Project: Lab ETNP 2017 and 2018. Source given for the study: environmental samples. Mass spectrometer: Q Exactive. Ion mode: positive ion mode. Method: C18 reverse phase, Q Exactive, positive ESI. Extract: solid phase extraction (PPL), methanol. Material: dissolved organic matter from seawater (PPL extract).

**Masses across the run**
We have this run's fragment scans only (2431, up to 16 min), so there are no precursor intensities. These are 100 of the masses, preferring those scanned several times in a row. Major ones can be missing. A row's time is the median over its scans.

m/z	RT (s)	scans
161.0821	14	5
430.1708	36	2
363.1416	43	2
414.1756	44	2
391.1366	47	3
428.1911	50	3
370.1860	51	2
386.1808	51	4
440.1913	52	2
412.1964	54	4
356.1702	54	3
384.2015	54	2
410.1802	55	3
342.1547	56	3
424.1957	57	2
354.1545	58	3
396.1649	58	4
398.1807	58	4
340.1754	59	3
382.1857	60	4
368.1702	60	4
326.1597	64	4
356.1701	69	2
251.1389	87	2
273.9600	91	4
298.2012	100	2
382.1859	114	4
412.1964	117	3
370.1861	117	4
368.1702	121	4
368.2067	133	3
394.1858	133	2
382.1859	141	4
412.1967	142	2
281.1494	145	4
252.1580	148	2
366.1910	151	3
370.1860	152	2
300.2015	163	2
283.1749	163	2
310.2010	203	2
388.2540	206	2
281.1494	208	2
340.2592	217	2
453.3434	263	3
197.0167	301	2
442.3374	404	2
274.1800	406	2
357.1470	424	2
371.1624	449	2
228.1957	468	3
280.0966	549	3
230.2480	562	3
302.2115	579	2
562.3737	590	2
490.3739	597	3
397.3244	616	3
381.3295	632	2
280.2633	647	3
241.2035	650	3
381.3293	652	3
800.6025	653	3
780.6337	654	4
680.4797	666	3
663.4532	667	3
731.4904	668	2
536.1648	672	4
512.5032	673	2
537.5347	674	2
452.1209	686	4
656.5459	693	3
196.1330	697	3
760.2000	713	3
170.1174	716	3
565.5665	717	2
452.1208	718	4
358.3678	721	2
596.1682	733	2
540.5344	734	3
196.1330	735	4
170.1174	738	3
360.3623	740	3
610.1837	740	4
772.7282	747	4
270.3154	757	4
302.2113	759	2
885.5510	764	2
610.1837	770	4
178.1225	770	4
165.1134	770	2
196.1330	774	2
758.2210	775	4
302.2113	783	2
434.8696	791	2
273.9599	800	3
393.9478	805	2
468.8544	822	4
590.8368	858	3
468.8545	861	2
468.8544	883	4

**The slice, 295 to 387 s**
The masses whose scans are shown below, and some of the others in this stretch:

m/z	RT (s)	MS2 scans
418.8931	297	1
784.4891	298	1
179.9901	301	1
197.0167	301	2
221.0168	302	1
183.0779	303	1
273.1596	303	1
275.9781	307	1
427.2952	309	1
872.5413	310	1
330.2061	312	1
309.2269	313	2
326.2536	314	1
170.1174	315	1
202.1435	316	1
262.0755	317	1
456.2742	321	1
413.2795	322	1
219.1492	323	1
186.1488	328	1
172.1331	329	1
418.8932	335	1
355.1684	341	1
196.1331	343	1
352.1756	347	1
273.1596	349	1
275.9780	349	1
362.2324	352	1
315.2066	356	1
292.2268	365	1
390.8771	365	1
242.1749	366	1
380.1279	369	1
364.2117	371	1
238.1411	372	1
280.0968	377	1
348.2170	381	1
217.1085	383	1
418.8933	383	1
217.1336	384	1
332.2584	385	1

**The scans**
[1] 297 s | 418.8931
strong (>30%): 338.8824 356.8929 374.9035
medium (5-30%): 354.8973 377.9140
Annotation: Likely inorganic or metal-containing ion.

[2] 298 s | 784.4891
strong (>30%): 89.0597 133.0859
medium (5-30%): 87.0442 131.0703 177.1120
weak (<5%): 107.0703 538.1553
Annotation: Likely HO-PEG17-OH, OCCOCCOCCOCCOCCOCCOCCOCCOCCOCCOCCOCCOCCOCCOCCOCCOCCO (C34H70O18, [M+NH4]+). Class: Organooxygen compounds.
Possible structures for C34H70O18 [M+NH4]+ (probability): HO-PEG17-OH, OCCOCCOCCOCCOCCOCCOCCOCCOCCOCCOCCOCCOCCOCCOCCOCCOCCO, p=0.87 | none of these, p=0.13
Peak assignments: m/z 177.1120 C8H17O4+ from *CCOCCOCCOCCO | m/z 133.0859 C6H13O3+ from *CCOCCOCCO | m/z 131.0703 C6H11O3+ | m/z 89.0597 C4H9O2+ from *CCOCCO | m/z 87.0442 C4H7O2+

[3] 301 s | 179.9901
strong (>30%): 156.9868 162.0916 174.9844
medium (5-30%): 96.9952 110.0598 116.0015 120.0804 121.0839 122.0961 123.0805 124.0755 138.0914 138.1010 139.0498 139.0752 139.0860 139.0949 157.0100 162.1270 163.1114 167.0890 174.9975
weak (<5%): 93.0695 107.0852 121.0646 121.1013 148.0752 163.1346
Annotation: Reads as calcium adduct ion (CaC5H6N3S+).

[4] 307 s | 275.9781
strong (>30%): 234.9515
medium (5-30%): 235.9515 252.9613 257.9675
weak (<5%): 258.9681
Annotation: Likely inorganic or metal-containing ion.

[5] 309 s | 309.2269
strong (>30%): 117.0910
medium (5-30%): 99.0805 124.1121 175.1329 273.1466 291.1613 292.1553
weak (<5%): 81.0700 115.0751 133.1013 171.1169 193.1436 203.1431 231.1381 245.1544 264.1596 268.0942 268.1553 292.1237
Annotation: Ion formula probably C15H33O6+. Another ion of the same compound would help confirm this.
Peak assignments: m/z 175.1329 C9H19O3+ (loss of C6H14O3) | m/z 117.0910 C6H13O2+ (loss of C9H20O4) | m/z 99.0805 C6H11O+

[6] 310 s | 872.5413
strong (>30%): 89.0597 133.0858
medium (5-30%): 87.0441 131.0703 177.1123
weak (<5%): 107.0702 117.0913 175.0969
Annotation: Likely OCCOCCOCCOCCOCCOCCOCCOCCOCCOCCOCCOCCOCCOCCOCCOCCOCCOCCOCCO (C38H78O20, [M+NH4]+).
Possible structures for C38H78O20 [M+NH4]+ (probability): OCCOCCOCCOCCOCCOCCOCCOCCOCCOCCOCCOCCOCCOCCOCCOCCOCCOCCOCCO, p=0.73 | none of these, p=0.27
Peak assignments: m/z 177.1123 C8H17O4+ from *CCOCCOCCOCCO | m/z 175.0969 C8H15O4+ | m/z 133.0858 C6H13O3+ from *CCOCCOCCO | m/z 131.0703 C6H11O3+ | m/z 107.0702 C4H11O3+ from *OCCOCCO | m/z 89.0597 C4H9O2+ from *CCOCCO | m/z 87.0441 C4H7O2+

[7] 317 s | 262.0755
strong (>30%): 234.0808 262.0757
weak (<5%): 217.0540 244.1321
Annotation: Ion formula probably C11H12N5OS+.
Peak assignments: m/z 262.0757 precursor | m/z 234.0808 C10H12N5S+ (loss of CO) | m/z 217.0540 C10H9N4S+ (loss of CH3NO)

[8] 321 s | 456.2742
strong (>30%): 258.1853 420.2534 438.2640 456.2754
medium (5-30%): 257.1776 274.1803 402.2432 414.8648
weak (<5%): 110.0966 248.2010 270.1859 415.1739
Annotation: Composition C27H38NO5+; not identified further.
Peak assignments: m/z 456.2754 precursor | m/z 438.2640 C27H36NO4+ (loss of H2O) | m/z 420.2534 C27H34NO3+ (loss of 2 H2O) | m/z 402.2432 C27H32NO2+ (loss of 3 H2O) | m/z 274.1803 C17H24NO2+ (loss of C10H14O3) | m/z 258.1853 C17H24NO+ (loss of C10H14O4) | m/z 248.2010 C16H26NO+

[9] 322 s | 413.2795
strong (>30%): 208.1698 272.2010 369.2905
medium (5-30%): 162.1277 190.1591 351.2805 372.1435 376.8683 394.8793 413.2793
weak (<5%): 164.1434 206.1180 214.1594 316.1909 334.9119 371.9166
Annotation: Ion C25H37N2O3+, likely [M+H]+ of C25H36N2O3; structure open.
Peak assignments: m/z 413.2793 precursor | m/z 369.2905 C24H37N2O+ (loss of CO2) | m/z 351.2805 C24H35N2+ (loss of CH2O3) | m/z 316.1909 C19H26NO3+ (loss of C6H11N) | m/z 272.2010 C18H26NO+ (loss of C7H11NO2) | m/z 214.1594 C15H20N+ (loss of C10H17NO3) | m/z 208.1698 C13H22NO+ | m/z 206.1180 C12H16NO2+ | m/z 190.1591 C13H20N+ | m/z 162.1277 C11H16N+

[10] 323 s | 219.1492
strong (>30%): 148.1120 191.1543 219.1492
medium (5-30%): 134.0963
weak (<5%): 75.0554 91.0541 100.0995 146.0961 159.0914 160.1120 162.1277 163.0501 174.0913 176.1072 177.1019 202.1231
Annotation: Ion C13H19N2O+, likely [M+H]+ of C13H18N2O; structure open.
Peak assignments: m/z 219.1492 precursor | m/z 202.1231 C13H16NO+ (loss of NH3) | m/z 191.1543 C12H19N2+ (loss of CO) | m/z 176.1072 C11H14NO+ (loss of C2H5N) | m/z 159.0914 C10H11N2+ (loss of C3H8O) | m/z 148.1120 C10H14N+ (loss of C3H5NO) | m/z 134.0963 C9H12N+ (loss of C4H7NO) | m/z 91.0541 C7H7+ (loss of C6H12N2O)

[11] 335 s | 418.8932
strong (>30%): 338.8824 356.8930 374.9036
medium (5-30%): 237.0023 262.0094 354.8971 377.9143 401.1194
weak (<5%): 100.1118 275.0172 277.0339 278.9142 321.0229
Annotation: Likely inorganic or metal-containing ion.

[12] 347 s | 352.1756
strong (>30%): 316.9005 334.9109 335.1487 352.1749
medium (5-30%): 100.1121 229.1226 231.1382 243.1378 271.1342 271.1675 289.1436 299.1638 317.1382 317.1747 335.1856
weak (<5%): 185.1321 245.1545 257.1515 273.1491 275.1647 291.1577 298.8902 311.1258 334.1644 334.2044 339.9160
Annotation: Ion C18H26NO6+, likely [M+NH4]+ of C18H22O6; structure open. Some main peaks are unassigned, so the spectrum may be mixed.

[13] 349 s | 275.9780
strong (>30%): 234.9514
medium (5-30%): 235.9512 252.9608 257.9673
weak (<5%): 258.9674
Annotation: Likely inorganic or metal-containing ion.

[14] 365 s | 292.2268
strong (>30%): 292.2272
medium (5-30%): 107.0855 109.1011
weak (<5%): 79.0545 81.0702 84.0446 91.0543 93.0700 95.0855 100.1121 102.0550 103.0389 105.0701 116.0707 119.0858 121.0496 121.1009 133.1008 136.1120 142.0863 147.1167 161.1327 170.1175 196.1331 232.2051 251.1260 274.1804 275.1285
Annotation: Composition C18H30NO2+; not identified further.
Peak assignments: m/z 292.2272 precursor | m/z 232.2051 C16H26N+ (loss of C2H4O2) | m/z 196.1331 C11H18NO2+ (loss of C7H12) | m/z 170.1175 C9H16NO2+ (loss of C9H14) | m/z 161.1327 C12H17+ (loss of C6H13NO2) | m/z 147.1167 C11H15+ (loss of C7H15NO2) | m/z 142.0863 C7H12NO2+ (loss of C11H18) | m/z 136.1120 C9H14N+ (loss of C9H16O2) | m/z 133.1008 C10H13+ (loss of C8H17NO2) | m/z 121.1009 C9H13+ (loss of C9H17NO2) | m/z 119.0858 C9H11+ (loss of C9H19NO2) | m/z 116.0707 C5H10NO2+ (loss of C13H20) | m/z 109.1011 C8H13+ (loss of C10H17NO2) | m/z 107.0855 C8H11+ (loss of C10H19NO2) | m/z 105.0701 C8H9+ (loss of C10H21NO2) | m/z 102.0550 C4H8NO2+ (loss of C14H22) | m/z 100.1121 C6H14N+ (loss of C12H16O2) | m/z 95.0855 C7H11+ (loss of C11H19NO2) | m/z 93.0700 C7H9+ (loss of C11H21NO2) | m/z 91.0543 C7H7+ | m/z 84.0446 C4H6NO+ | m/z 81.0702 C6H9+ | m/z 79.0545 C6H7+

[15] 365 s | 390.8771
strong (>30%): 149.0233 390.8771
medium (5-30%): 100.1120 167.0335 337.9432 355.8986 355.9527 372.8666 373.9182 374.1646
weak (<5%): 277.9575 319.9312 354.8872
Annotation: Likely inorganic or metal-containing ion.

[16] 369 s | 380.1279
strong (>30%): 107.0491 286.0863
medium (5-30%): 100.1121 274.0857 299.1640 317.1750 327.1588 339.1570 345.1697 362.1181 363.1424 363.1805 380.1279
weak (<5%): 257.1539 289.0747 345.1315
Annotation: Mass differences fit H2O to 362.1181. Formula candidates: C25H18NO3+, score 0.89; C17H22N3O5S+, score 0.09. If right, neutral C25H17NO3, [M+H]+. Assuming C25H18NO3+: fragment formulas: 362.1181 C25H16NO2+, 286.0863 C19H12NO2+, 274.0857 C18H12NO2+, 107.0491 C7H7O+.

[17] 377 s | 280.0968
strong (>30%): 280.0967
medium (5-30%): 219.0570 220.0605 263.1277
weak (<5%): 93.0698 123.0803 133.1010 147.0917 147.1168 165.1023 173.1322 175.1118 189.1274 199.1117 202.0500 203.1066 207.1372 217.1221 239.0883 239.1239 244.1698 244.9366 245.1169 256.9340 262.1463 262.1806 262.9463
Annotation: Small ions: 165.1023 C9H13N2O+, 147.0917 C9H11N2+.

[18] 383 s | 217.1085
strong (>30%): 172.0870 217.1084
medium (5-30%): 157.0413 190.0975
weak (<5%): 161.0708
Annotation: Ion C11H13N4O+, likely [M+H]+ of C11H12N4O; structure open.
Peak assignments: m/z 217.1084 precursor | m/z 190.0975 C10H12N3O+ (loss of HCN) | m/z 172.0870 C10H10N3+ (loss of CH3NO)

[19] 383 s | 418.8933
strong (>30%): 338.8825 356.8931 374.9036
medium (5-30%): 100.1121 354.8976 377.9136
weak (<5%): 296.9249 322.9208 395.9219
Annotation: Likely inorganic or metal-containing ion.

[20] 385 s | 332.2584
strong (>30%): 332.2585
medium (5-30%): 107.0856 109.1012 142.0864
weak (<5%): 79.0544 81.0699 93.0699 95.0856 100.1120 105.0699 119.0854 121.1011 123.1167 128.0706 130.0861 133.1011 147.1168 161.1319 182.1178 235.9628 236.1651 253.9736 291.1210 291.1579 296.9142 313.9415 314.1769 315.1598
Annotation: Composition C21H34NO2+; not identified further. Class: Prenol lipids.
Peak assignments: m/z 332.2585 precursor | m/z 236.1651 C14H22NO2+ (loss of C7H12) | m/z 182.1178 C10H16NO2+ (loss of C11H18) | m/z 161.1319 C12H17+ (loss of C9H17NO2) | m/z 147.1168 C11H15+ (loss of C10H19NO2) | m/z 142.0864 C7H12NO2+ (loss of C14H22) | m/z 133.1011 C10H13+ (loss of C11H21NO2) | m/z 130.0861 C6H12NO2+ | m/z 128.0706 C6H10NO2+ | m/z 123.1167 C9H15+ | m/z 121.1011 C9H13+ | m/z 119.0854 C9H11+ | m/z 109.1012 C8H13+ | m/z 107.0856 C8H11+ | m/z 105.0699 C8H9+ | m/z 100.1120 C6H14N+ | m/z 95.0856 C7H11+ | m/z 93.0699 C7H9+ | m/z 81.0699 C6H9+ | m/z 79.0544 C6H7+

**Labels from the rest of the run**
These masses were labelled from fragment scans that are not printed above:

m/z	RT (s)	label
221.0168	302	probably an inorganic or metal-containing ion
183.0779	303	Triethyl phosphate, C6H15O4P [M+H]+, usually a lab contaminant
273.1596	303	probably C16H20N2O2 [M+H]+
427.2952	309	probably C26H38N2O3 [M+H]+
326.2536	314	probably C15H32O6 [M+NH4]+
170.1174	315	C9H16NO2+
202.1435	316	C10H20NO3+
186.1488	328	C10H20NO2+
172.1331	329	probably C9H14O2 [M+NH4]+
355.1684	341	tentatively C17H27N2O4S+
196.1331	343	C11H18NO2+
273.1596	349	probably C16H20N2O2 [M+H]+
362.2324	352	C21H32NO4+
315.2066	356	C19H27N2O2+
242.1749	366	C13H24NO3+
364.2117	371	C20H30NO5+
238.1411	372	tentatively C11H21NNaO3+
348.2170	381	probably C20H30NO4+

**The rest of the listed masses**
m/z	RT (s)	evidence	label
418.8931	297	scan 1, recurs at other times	probably an inorganic or metal-containing ion (perhaps background, or a peak's tail)
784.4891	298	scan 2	likely HO-PEG17-OH, C34H70O18 [M+NH4]+, usually a lab contaminant
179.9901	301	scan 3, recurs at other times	probably a calcium adduct ion (perhaps background, or a peak's tail)
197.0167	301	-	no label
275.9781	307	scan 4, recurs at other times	probably an inorganic or metal-containing ion (perhaps background, or a peak's tail)
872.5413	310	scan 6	likely OCCOCCOCCOCCOCCOCCOCCOCCOCCOCCOCCOCCOCCOCCOCCOCCOCCOCCOCCO, C38H78O20 [M+NH4]+, usually a lab contaminant
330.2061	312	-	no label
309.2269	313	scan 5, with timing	probably [M+H]+ of the molecule that gives 326.2536 (C15H32O6)
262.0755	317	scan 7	tentatively C11H12N5OS+
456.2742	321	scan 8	C27H38NO5+
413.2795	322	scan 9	probably C25H36N2O3 [M+H]+
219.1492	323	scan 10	probably C13H18N2O [M+H]+
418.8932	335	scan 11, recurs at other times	probably an inorganic or metal-containing ion (perhaps background, or a peak's tail)
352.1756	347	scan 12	probably C18H22O6 [M+NH4]+ (the spectrum may be mixed)
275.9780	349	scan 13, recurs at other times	probably an inorganic or metal-containing ion (perhaps background, or a peak's tail)
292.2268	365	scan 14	C18H30NO2+
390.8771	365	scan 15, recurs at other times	probably an inorganic or metal-containing ion (perhaps background, or a peak's tail)
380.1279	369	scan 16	no label
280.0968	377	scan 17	no label
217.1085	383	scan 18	probably C11H12N4O [M+H]+
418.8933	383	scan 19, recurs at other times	probably an inorganic or metal-containing ion (perhaps background, or a peak's tail)
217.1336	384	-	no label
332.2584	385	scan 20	C21H34NO2+

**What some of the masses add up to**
- At 314 s, 2 masses probably come from one molecule, C15H32O6: 326.2536 [M+NH4]+ and 309.2269 [M+H]+.